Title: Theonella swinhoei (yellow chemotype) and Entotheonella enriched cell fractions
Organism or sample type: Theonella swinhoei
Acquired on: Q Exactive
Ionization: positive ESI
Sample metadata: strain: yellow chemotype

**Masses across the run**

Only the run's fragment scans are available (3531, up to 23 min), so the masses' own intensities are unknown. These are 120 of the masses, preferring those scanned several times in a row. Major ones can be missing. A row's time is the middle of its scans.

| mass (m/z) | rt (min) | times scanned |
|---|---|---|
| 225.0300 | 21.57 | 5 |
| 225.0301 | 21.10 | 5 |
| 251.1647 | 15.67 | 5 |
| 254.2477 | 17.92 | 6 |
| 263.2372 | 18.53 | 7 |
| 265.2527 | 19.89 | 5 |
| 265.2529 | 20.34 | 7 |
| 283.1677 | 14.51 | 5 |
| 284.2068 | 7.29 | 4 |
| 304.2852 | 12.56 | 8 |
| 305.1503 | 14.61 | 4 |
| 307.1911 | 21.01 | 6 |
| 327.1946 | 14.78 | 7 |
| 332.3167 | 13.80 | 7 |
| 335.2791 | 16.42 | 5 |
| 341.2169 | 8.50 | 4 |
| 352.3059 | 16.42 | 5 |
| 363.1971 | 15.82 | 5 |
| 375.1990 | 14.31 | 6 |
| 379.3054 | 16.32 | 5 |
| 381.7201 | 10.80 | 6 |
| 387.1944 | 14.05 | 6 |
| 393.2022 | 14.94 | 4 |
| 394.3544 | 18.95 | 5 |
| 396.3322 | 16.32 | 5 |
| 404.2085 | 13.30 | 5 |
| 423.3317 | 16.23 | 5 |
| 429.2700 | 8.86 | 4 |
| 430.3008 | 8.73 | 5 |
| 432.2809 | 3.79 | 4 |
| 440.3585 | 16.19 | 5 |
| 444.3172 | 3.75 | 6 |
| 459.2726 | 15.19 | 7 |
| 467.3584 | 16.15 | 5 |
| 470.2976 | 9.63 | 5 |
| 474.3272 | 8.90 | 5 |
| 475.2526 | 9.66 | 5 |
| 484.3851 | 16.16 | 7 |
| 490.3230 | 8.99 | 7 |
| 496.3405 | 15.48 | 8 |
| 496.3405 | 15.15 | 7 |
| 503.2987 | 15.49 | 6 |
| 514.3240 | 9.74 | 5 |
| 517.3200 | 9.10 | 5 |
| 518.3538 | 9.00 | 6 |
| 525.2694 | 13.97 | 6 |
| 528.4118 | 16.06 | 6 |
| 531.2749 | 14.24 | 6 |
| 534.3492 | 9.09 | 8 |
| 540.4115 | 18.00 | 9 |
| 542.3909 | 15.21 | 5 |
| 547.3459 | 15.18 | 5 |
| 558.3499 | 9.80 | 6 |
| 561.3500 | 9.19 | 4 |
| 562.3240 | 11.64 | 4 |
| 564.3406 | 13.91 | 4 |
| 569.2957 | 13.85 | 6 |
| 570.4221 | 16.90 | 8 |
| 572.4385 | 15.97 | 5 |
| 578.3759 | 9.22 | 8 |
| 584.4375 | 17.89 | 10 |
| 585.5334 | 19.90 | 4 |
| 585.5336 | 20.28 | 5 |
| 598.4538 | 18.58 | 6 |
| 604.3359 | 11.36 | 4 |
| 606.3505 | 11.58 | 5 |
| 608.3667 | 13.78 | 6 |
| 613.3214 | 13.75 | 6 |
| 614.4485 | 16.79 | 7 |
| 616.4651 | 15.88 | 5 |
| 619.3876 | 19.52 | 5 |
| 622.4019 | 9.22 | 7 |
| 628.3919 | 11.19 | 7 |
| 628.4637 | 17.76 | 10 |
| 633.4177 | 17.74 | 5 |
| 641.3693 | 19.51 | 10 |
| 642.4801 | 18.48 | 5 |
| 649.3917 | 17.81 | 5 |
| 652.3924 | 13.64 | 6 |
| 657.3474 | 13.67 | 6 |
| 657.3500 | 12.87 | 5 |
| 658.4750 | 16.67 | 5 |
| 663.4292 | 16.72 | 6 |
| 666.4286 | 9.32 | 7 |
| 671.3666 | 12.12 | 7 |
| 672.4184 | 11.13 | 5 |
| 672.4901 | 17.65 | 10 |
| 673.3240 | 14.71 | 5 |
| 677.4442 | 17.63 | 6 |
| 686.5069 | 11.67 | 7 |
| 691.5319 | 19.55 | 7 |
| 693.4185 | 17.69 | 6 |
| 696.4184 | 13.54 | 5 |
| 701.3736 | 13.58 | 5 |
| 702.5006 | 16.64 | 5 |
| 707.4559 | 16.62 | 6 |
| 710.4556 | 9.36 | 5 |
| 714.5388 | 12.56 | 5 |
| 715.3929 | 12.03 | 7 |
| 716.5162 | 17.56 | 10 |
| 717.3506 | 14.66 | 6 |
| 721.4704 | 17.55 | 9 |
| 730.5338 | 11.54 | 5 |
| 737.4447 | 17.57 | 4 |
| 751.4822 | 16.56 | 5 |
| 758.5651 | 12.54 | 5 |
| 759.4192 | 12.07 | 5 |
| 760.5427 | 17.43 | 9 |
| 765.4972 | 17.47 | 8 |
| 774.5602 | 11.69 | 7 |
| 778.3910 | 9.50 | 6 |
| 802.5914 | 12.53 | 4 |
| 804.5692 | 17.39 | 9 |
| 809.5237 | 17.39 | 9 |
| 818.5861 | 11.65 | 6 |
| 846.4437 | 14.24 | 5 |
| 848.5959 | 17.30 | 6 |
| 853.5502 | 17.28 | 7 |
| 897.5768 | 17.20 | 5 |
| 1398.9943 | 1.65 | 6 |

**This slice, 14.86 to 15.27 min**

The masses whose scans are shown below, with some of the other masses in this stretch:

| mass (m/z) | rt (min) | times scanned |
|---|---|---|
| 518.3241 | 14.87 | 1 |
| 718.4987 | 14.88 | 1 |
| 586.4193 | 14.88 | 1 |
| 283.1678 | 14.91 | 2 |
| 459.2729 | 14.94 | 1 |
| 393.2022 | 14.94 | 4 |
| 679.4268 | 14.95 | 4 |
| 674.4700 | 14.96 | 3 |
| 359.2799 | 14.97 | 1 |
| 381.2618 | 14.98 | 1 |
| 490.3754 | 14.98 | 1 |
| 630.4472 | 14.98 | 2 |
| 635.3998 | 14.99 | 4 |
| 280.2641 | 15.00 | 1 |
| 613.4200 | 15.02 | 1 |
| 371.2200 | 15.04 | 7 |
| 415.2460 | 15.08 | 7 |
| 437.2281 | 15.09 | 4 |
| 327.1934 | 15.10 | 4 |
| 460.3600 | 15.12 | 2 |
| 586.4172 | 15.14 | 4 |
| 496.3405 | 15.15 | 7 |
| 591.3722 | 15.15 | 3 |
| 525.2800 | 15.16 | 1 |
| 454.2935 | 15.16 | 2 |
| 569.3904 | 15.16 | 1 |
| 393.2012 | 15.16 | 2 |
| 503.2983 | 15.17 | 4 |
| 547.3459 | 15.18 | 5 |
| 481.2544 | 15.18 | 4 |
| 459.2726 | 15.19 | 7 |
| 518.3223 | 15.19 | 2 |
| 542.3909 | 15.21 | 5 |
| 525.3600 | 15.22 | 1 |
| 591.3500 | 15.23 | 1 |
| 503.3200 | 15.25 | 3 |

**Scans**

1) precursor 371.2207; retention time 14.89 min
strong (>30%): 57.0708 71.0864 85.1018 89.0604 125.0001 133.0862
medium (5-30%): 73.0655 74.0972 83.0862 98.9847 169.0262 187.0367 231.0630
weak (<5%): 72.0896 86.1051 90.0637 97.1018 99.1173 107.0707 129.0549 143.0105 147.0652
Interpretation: Ion C16H36O7P+, likely [M+H]+ of C16H35O7P; structure open. Class: Organic phosphoric acids and derivatives.
Possible structures for C16H35O7P [M+H]+ (probability):
  21% 2-[2-(2-decoxyethoxy)ethoxy]ethyl dihydrogen phosphate, CCCCCCCCCCOCCOCCOCCOP(=O)(O)O (in silico)
  79% other
Assigned peaks:
  57.0708 C4H9+
  71.0864 C5H11+
  73.0655 C4H9O+
  83.0862 C6H11+
  85.1018 C6H13+
  89.0604 C4H9O2+
  98.9847 H4O4P+
  125.0001 C2H6O4P+
  143.0105 C2H8O5P+
  169.0262 C4H10O5P+
  187.0367 C4H12O6P+
  231.0630 C6H16O7P+

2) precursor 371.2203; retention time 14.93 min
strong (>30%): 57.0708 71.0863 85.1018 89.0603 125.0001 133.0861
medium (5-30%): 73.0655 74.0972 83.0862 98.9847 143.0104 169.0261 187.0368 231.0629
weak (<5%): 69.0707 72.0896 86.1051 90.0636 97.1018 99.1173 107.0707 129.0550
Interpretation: Ion C16H36O7P+, likely [M+H]+ of C16H35O7P; structure open.
Possible structures for C16H35O7P [M+H]+ (probability):
  21% 2-[2-(2-decoxyethoxy)ethoxy]ethyl dihydrogen phosphate, CCCCCCCCCCOCCOCCOCCOP(=O)(O)O (in silico)
  79% other
Assigned peaks:
  57.0708 C4H9+
  71.0863 C5H11+
  73.0655 C4H9O+
  83.0862 C6H11+
  85.1018 C6H13+
  89.0603 C4H9O2+
  98.9847 H4O4P+
  125.0001 C2H6O4P+
  143.0104 C2H8O5P+
  169.0261 C4H10O5P+
  187.0368 C4H12O6P+
  231.0629 C6H16O7P+

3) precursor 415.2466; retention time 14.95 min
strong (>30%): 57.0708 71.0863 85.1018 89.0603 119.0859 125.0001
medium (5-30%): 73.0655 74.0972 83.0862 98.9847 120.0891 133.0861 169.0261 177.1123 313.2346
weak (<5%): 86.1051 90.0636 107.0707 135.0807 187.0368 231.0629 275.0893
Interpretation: [M+H]+ of C18H39O8P; probably CCCCCCCCCCOCCOCCOCCOCCOP(=O)(O)O or a near isomer. Class: Organic phosphoric acids and derivatives.
Assigned peaks:
  57.0708 C4H9+
  71.0863 C5H11+
  73.0655 C4H9O+
  83.0862 C6H11+
  85.1018 C6H13+
  89.0603 C4H9O2+
  98.9847 H4O4P+
  119.0859 C9H11+
  125.0001 C2H6O4P+
  169.0261 C4H10O5P+
  177.1123 C8H17O4+

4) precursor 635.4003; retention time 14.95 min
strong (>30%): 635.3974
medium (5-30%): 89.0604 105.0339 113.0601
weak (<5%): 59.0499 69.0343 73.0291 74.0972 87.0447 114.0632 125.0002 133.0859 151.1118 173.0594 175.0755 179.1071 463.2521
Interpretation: Tentatively CCCCCCCCCC(=O)OCCOCCOCCOCCOCCOCCOCCOCCOCCOCCO (C30H60O12, [M+Na]+). Another ion of the same compound would help confirm this.
Assigned peaks:
  59.0499 C3H7O+
  69.0343 C4H5O+
  73.0291 C3H5O2+
  87.0447 C4H7O2+
  89.0604 C4H9O2+
  105.0339 C7H5O+
  113.0601 C6H9O2+
  151.1118 C10H15O+
  175.0755 C11H11O2+
  179.1071 C11H15O2+
  463.2521 C20H40NaO10+
  635.3974 precursor

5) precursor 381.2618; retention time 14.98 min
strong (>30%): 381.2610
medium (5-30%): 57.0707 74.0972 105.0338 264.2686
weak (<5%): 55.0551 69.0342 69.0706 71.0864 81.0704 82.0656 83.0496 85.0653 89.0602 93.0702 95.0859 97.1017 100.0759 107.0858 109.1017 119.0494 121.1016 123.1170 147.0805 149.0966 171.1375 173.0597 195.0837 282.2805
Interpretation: Ion C20H38NaO5+, likely [M+Na]+ of C20H38O5; structure open. Another ion of the same compound would help confirm this.
Assigned peaks:
  55.0551 C4H7+
  57.0707 C4H9+
  69.0342 C4H5O+
  69.0706 C5H9+
  71.0864 C5H11+
  81.0704 C6H9+
  83.0496 C5H7O+
  85.0653 C5H9O+
  93.0702 C7H9+
  95.0859 C7H11+
  97.1017 C7H13+
  105.0338 C7H5O+
  107.0858 C8H11+
  109.1017 C8H13+
  119.0494 C8H7O+
  121.1016 C9H13+
  123.1170 C9H15+
  147.0805 C10H11O+
  149.0966 C10H13O+
  381.2610 precursor

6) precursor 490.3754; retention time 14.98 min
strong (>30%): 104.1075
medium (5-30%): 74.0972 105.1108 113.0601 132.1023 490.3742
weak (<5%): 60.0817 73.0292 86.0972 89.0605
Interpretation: [M+H]+ of C26H51NO7; probably LDGCC 16:0, CCCCCCCCCCCCCCCC(=O)OCC(O)COC(OCC[N+](C)(C)C)C(=O)[O-] or a near isomer.
Assigned peaks:
  74.0972 C4H12N+
  86.0972 C5H12N+
  104.1075 C5H14NO+
  113.0601 C6H9O2+
  132.1023 C6H14NO2+
  490.3742 precursor

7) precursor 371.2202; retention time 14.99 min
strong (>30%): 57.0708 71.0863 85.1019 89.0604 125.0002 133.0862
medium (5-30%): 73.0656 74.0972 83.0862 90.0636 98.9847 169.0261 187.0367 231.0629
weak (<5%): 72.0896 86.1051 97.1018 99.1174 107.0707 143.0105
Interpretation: Ion C16H36O7P+, likely [M+H]+ of C16H35O7P; structure open. Class: Organic phosphoric acids and derivatives.
Possible structures for C16H35O7P [M+H]+ (probability):
  21% 2-[2-(2-decoxyethoxy)ethoxy]ethyl dihydrogen phosphate, CCCCCCCCCCOCCOCCOCCOP(=O)(O)O (in silico)
  79% other
Assigned peaks:
  57.0708 C4H9+
  71.0863 C5H11+
  73.0656 C4H9O+
  83.0862 C6H11+
  85.1019 C6H13+
  89.0604 C4H9O2+
  98.9847 H4O4P+
  125.0002 C2H6O4P+
  143.0105 C2H8O5P+
  169.0261 C4H10O5P+
  187.0367 C4H12O6P+
  231.0629 C6H16O7P+

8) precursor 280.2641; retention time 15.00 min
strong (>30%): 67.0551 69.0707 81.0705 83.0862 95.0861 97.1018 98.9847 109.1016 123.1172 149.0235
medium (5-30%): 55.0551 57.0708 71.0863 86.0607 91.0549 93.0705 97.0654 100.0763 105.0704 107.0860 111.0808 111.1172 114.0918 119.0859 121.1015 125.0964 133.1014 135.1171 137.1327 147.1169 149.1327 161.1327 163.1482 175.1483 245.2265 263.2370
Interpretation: The ion is C18H34NO+. Class: Fatty Acyls.
Assigned peaks:
  55.0551 C4H7+
  57.0708 C4H9+
  67.0551 C5H7+
  69.0707 C5H9+
  71.0863 C5H11+
  81.0705 C6H9+
  83.0862 C6H11+
  86.0607 C4H8NO+
  91.0549 C7H7+
  93.0705 C7H9+
  95.0861 C7H11+
  97.0654 C6H9O+
  97.1018 C7H13+
  100.0763 C5H10NO+
  105.0704 C8H9+
  107.0860 C8H11+
  109.1016 C8H13+
  111.0808 C7H11O+
  111.1172 C8H15+
  114.0918 C6H12NO+
  119.0859 C9H11+
  121.1015 C9H13+
  123.1172 C9H15+
  125.0964 C8H13O+
  135.1171 C10H15+
  137.1327 C10H17+
  147.1169 C11H15+
  149.1327 C11H17+
  163.1482 C12H19+
  245.2265 C18H29+ loss of H2O + NH3
  263.2370 C18H31O+ loss of NH3

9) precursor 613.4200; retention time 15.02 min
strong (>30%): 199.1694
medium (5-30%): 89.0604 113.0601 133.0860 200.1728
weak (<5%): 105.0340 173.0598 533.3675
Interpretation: Appears at about the same time as scan 4, and the two masses fit one molecule, C30H60O12, as [M+Na]+ there and [M+H]+ here. Tentatively CCCCCCCCCC(=O)OCCOCCOCCOCCOCCOCCOCCOCCOCCOCCO (C30H60O12, [M+H]+). Class: Fatty Acyls.
Possible structures for C30H60O12 [M+H]+ (probability):
  67% CCCCCCCCCC(=O)OCCOCCOCCOCCOCCOCCOCCOCCOCCOCCO
  33% other
Assigned peaks:
  89.0604 C4H9O2+
  105.0340 C7H5O+
  113.0601 C6H9O2+
  199.1694 C12H23O2+

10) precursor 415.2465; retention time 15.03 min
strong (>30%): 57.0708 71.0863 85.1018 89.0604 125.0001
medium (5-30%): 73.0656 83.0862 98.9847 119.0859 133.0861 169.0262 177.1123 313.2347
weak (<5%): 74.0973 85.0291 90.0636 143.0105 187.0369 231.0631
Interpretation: [M+H]+ of C18H39O8P; probably CCCCCCCCCCOCCOCCOCCOCCOP(=O)(O)O or a near isomer. Class: Organic phosphoric acids and derivatives.
Assigned peaks:
  57.0708 C4H9+
  71.0863 C5H11+
  73.0656 C4H9O+
  83.0862 C6H11+
  85.0291 C4H5O2+
  85.1018 C6H13+
  89.0604 C4H9O2+
  98.9847 H4O4P+
  119.0859 C9H11+
  125.0001 C2H6O4P+
  169.0262 C4H10O5P+
  177.1123 C8H17O4+

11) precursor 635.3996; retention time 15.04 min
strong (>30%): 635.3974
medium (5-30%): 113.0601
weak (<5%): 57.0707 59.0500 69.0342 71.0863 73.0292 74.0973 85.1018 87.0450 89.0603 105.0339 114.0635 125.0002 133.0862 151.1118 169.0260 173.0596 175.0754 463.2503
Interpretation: Tentatively CCCCCCCCCC(=O)OCCOCCOCCOCCOCCOCCOCCOCCOCCOCCO (C30H60O12, [M+Na]+). Class: Fatty Acyls. Another ion of the same compound would help confirm this.
Assigned peaks:
  57.0707 C4H9+
  59.0500 C3H7O+
  69.0342 C4H5O+
  71.0863 C5H11+
  73.0292 C3H5O2+
  85.1018 C6H13+
  87.0450 C4H7O2+
  89.0603 C4H9O2+
  105.0339 C7H5O+
  113.0601 C6H9O2+
  151.1118 C10H15O+
  173.0596 C11H9O2+
  175.0754 C11H11O2+
  635.3974 precursor

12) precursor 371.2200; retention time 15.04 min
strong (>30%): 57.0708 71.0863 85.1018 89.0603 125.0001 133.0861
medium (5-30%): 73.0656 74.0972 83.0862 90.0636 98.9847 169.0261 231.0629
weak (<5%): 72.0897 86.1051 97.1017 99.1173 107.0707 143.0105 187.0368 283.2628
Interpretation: Ion C16H36O7P+, likely [M+H]+ of C16H35O7P; structure open. Class: Organic phosphoric acids and derivatives.
Possible structures for C16H35O7P [M+H]+ (probability):
  21% 2-[2-(2-decoxyethoxy)ethoxy]ethyl dihydrogen phosphate, CCCCCCCCCCOCCOCCOCCOP(=O)(O)O (in silico)
  79% other
Assigned peaks:
  57.0708 C4H9+
  71.0863 C5H11+
  73.0656 C4H9O+
  83.0862 C6H11+
  85.1018 C6H13+
  89.0603 C4H9O2+
  98.9847 H4O4P+
  125.0001 C2H6O4P+
  143.0105 C2H8O5P+
  169.0261 C4H10O5P+
  187.0368 C4H12O6P+
  231.0629 C6H16O7P+

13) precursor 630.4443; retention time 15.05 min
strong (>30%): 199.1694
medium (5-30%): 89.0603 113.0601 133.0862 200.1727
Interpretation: Likely CCCCCCCCCC(=O)OCCOCCOCCOCCOCCOCCOCCOCCOCCOCCO (C30H60O12, [M+NH4]+). Class: Fatty Acyls.
Possible structures for C30H60O12 [M+NH4]+ (probability):
  73% CCCCCCCCCC(=O)OCCOCCOCCOCCOCCOCCOCCOCCOCCOCCO
  27% other
Assigned peaks:
  89.0603 C4H9O2+ from *CCOCCO
  113.0601 C6H9O2+
  199.1694 C12H23O2+ from *CCOC(=O)CCCCCCCCC

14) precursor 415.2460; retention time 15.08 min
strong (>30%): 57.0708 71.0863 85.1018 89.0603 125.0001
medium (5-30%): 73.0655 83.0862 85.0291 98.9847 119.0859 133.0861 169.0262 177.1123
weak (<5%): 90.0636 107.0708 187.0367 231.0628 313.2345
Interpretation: [M+H]+ of C18H39O8P; probably CCCCCCCCCCOCCOCCOCCOCCOP(=O)(O)O or a near isomer. Class: Organic phosphoric acids and derivatives.
Assigned peaks:
  57.0708 C4H9+
  71.0863 C5H11+
  73.0655 C4H9O+
  83.0862 C6H11+
  85.0291 C4H5O2+
  85.1018 C6H13+
  89.0603 C4H9O2+
  98.9847 H4O4P+
  119.0859 C9H11+
  125.0001 C2H6O4P+
  169.0262 C4H10O5P+
  177.1123 C8H17O4+

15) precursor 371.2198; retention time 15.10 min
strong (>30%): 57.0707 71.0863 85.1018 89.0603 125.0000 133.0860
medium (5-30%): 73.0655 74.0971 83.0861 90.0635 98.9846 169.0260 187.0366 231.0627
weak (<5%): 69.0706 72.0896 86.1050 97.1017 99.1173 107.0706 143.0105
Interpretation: Ion C16H36O7P+, likely [M+H]+ of C16H35O7P; structure open. Class: Organic phosphoric acids and derivatives.
Possible structures for C16H35O7P [M+H]+ (probability):
  21% 2-[2-(2-decoxyethoxy)ethoxy]ethyl dihydrogen phosphate, CCCCCCCCCCOCCOCCOCCOP(=O)(O)O (in silico)
  79% other
Assigned peaks:
  57.0707 C4H9+
  71.0863 C5H11+
  73.0655 C4H9O+
  83.0861 C6H11+
  85.1018 C6H13+
  89.0603 C4H9O2+
  98.9846 H4O4P+
  125.0000 C2H6O4P+
  143.0105 C2H8O5P+
  169.0260 C4H10O5P+
  187.0366 C4H12O6P+
  231.0627 C6H16O7P+

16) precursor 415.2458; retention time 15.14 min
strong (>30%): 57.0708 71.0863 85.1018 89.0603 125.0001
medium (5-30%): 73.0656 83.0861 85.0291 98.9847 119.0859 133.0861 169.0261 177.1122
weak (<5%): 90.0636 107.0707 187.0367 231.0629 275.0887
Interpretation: [M+H]+ of C18H39O8P; probably CCCCCCCCCCOCCOCCOCCOCCOP(=O)(O)O or a near isomer. Class: Organic phosphoric acids and derivatives.
Assigned peaks:
  57.0708 C4H9+
  71.0863 C5H11+
  73.0656 C4H9O+
  83.0861 C6H11+
  85.0291 C4H5O2+
  85.1018 C6H13+
  89.0603 C4H9O2+
  98.9847 H4O4P+
  119.0859 C9H11+
  125.0001 C2H6O4P+
  169.0261 C4H10O5P+
  177.1122 C8H17O4+

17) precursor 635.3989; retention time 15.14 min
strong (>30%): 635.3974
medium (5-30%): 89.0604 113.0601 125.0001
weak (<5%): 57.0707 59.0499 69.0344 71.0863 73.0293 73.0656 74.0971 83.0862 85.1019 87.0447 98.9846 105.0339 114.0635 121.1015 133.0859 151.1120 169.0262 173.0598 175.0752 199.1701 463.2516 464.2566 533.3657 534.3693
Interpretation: Tentatively CCCCCCCCCC(=O)OCCOCCOCCOCCOCCOCCOCCOCCOCCOCCO (C30H60O12, [M+Na]+). Another ion of the same compound would help confirm this.
Assigned peaks:
  57.0707 C4H9+
  59.0499 C3H7O+
  69.0344 C4H5O+
  71.0863 C5H11+
  73.0293 C3H5O2+
  73.0656 C4H9O+
  83.0862 C6H11+
  85.1019 C6H13+
  87.0447 C4H7O2+
  89.0604 C4H9O2+
  105.0339 C7H5O+
  113.0601 C6H9O2+
  151.1120 C10H15O+
  173.0598 C11H9O2+
  175.0752 C11H11O2+
  463.2516 C20H40NaO10+
  533.3657 C26H54NaO9+
  635.3974 precursor

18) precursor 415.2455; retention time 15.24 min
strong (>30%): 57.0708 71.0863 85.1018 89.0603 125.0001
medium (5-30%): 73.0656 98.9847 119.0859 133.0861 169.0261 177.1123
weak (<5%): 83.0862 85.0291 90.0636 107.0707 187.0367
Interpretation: [M+H]+ of C18H39O8P; probably CCCCCCCCCCOCCOCCOCCOCCOP(=O)(O)O or a near isomer. Class: Organic phosphoric acids and derivatives.
Assigned peaks:
  57.0708 C4H9+
  71.0863 C5H11+
  73.0656 C4H9O+
  83.0862 C6H11+
  85.0291 C4H5O2+
  85.1018 C6H13+
  89.0603 C4H9O2+
  98.9847 H4O4P+
  119.0859 C9H11+
  125.0001 C2H6O4P+
  169.0261 C4H10O5P+
  177.1123 C8H17O4+

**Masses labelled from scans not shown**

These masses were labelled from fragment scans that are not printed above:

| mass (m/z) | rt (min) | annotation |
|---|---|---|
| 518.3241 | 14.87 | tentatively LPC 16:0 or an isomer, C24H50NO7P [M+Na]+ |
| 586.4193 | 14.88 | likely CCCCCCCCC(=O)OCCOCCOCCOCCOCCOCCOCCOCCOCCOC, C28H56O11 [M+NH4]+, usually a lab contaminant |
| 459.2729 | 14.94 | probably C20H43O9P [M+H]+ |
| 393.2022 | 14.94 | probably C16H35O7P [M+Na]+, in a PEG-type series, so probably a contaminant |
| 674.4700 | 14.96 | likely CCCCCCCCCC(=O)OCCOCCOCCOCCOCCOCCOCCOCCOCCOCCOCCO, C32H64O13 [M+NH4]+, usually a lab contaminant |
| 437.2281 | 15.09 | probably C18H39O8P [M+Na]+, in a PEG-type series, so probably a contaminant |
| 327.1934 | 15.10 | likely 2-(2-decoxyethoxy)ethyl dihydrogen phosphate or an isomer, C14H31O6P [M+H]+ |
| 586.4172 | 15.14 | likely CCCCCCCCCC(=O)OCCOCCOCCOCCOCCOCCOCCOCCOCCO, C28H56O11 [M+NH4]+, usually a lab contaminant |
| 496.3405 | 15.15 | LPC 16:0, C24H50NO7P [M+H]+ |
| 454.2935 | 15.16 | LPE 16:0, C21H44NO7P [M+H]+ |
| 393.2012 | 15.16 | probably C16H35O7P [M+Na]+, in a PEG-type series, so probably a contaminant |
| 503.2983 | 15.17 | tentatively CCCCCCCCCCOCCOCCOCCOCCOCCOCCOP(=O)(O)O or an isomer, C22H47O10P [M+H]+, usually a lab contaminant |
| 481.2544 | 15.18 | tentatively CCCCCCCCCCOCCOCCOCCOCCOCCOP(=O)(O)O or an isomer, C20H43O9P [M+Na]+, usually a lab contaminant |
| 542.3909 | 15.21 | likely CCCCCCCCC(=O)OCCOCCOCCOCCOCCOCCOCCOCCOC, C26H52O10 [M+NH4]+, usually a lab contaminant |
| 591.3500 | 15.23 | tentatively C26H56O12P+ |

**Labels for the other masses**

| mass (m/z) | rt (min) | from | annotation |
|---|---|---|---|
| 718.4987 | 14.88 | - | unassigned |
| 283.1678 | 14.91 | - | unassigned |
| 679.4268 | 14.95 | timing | probably [M+Na]+ of the molecule that gives 674.4700 (C32H64O13), usually a lab contaminant |
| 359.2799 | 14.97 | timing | probably [M+H]+ of the molecule that gives 381.2618 (C20H38O5) |
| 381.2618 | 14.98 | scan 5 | probably C20H38O5 [M+Na]+ |
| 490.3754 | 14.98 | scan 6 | likely LDGCC 16:0 or an isomer, C26H51NO7 [M+H]+ |
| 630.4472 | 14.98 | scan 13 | likely CCCCCCCCCC(=O)OCCOCCOCCOCCOCCOCCOCCOCCOCCOCCO, C30H60O12 [M+NH4]+, usually a lab contaminant |
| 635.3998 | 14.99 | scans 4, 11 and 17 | tentatively CCCCCCCCCC(=O)OCCOCCOCCOCCOCCOCCOCCOCCOCCOCCO, C30H60O12 [M+Na]+, usually a lab contaminant |
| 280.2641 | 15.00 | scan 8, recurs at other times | C18H34NO+ (perhaps background, or a peak's tail) |
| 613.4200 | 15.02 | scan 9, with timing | probably [M+H]+ of the molecule that gives 630.4472 (C30H60O12), usually a lab contaminant |
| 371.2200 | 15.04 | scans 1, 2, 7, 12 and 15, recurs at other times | probably C16H35O7P [M+H]+ (perhaps background, or a peak's tail) |
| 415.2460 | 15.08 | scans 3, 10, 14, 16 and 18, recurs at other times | likely CCCCCCCCCCOCCOCCOCCOCCOP(=O)(O)O or an isomer, C18H39O8P [M+H]+, usually a lab contaminant (perhaps background, or a peak's tail) |
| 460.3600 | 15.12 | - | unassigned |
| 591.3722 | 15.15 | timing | probably [M+Na]+ of the molecule that gives 586.4172 (likely CCCCCCCCCC(=O)OCCOCCOCCOCCOCCOCCOCCOCCOCCO), usually a lab contaminant |
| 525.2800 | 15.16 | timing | probably [M+Na]+ of the molecule that gives 503.2983 (tentatively CCCCCCCCCCOCCOCCOCCOCCOCCOCCOP(=O)(O)O or an isomer), usually a lab contaminant |
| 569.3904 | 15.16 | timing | probably [M+H]+ of the molecule that gives 586.4172 (likely CCCCCCCCCC(=O)OCCOCCOCCOCCOCCOCCOCCOCCOCCO), usually a lab contaminant |
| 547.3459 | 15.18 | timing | probably [M+Na]+ of the molecule that gives 542.3909 (likely CCCCCCCCC(=O)OCCOCCOCCOCCOCCOCCOCCOCCOC), usually a lab contaminant |
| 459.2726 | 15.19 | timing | probably [M+H]+ of the molecule that gives 481.2544 (tentatively CCCCCCCCCCOCCOCCOCCOCCOCCOP(=O)(O)O or an isomer), usually a lab contaminant |
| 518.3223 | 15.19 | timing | probably [M+Na]+ of the molecule that gives 496.3405 (LPC 16:0) |
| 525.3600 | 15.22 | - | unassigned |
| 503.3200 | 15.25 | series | likely a PEG-type polymer or detergent, one of a series with steps of C2H4O |

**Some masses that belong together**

- At 14.96 min, 2 masses probably come from one molecule, likely CCCCCCCCCC(=O)OCCOCCOCCOCCOCCOCCOCCOCCOCCOCCOCCO (C32H64O13), usually a lab contaminant: 674.4700 [M+NH4]+ and 679.4268 [M+Na]+.
- At 14.98 min, 2 masses probably come from one molecule, C20H38O5: 381.2618 [M+Na]+ and 359.2799 [M+H]+.
- At 14.98 min, 2 masses probably come from one molecule, likely CCCCCCCCCC(=O)OCCOCCOCCOCCOCCOCCOCCOCCOCCOCCO (C30H60O12), usually a lab contaminant: 630.4472 [M+NH4]+ and 613.4200 [M+H]+.
- At 15.14 min, 3 masses probably come from one molecule, likely CCCCCCCCCC(=O)OCCOCCOCCOCCOCCOCCOCCOCCOCCO (C28H56O11), usually a lab contaminant: 586.4172 [M+NH4]+, 569.3904 [M+H]+ and 591.3722 [M+Na]+.
- At 15.15 min, 2 masses probably come from one molecule, LPC 16:0 (C24H50NO7P): 496.3405 [M+H]+ and 518.3223 [M+Na]+.
- At 15.17 min, 2 masses probably come from one molecule, tentatively CCCCCCCCCCOCCOCCOCCOCCOCCOCCOP(=O)(O)O or an isomer (C22H47O10P), usually a lab contaminant: 503.2983 [M+H]+ and 525.2800 [M+Na]+.
- At 15.18 min, 2 masses probably come from one molecule, tentatively CCCCCCCCCCOCCOCCOCCOCCOCCOP(=O)(O)O or an isomer (C20H43O9P), usually a lab contaminant: 481.2544 [M+Na]+ and 459.2726 [M+H]+.
- At 15.21 min, 2 masses probably come from one molecule, likely CCCCCCCCC(=O)OCCOCCOCCOCCOCCOCCOCCOCCOC (C26H52O10), usually a lab contaminant: 542.3909 [M+NH4]+ and 547.3459 [M+Na]+.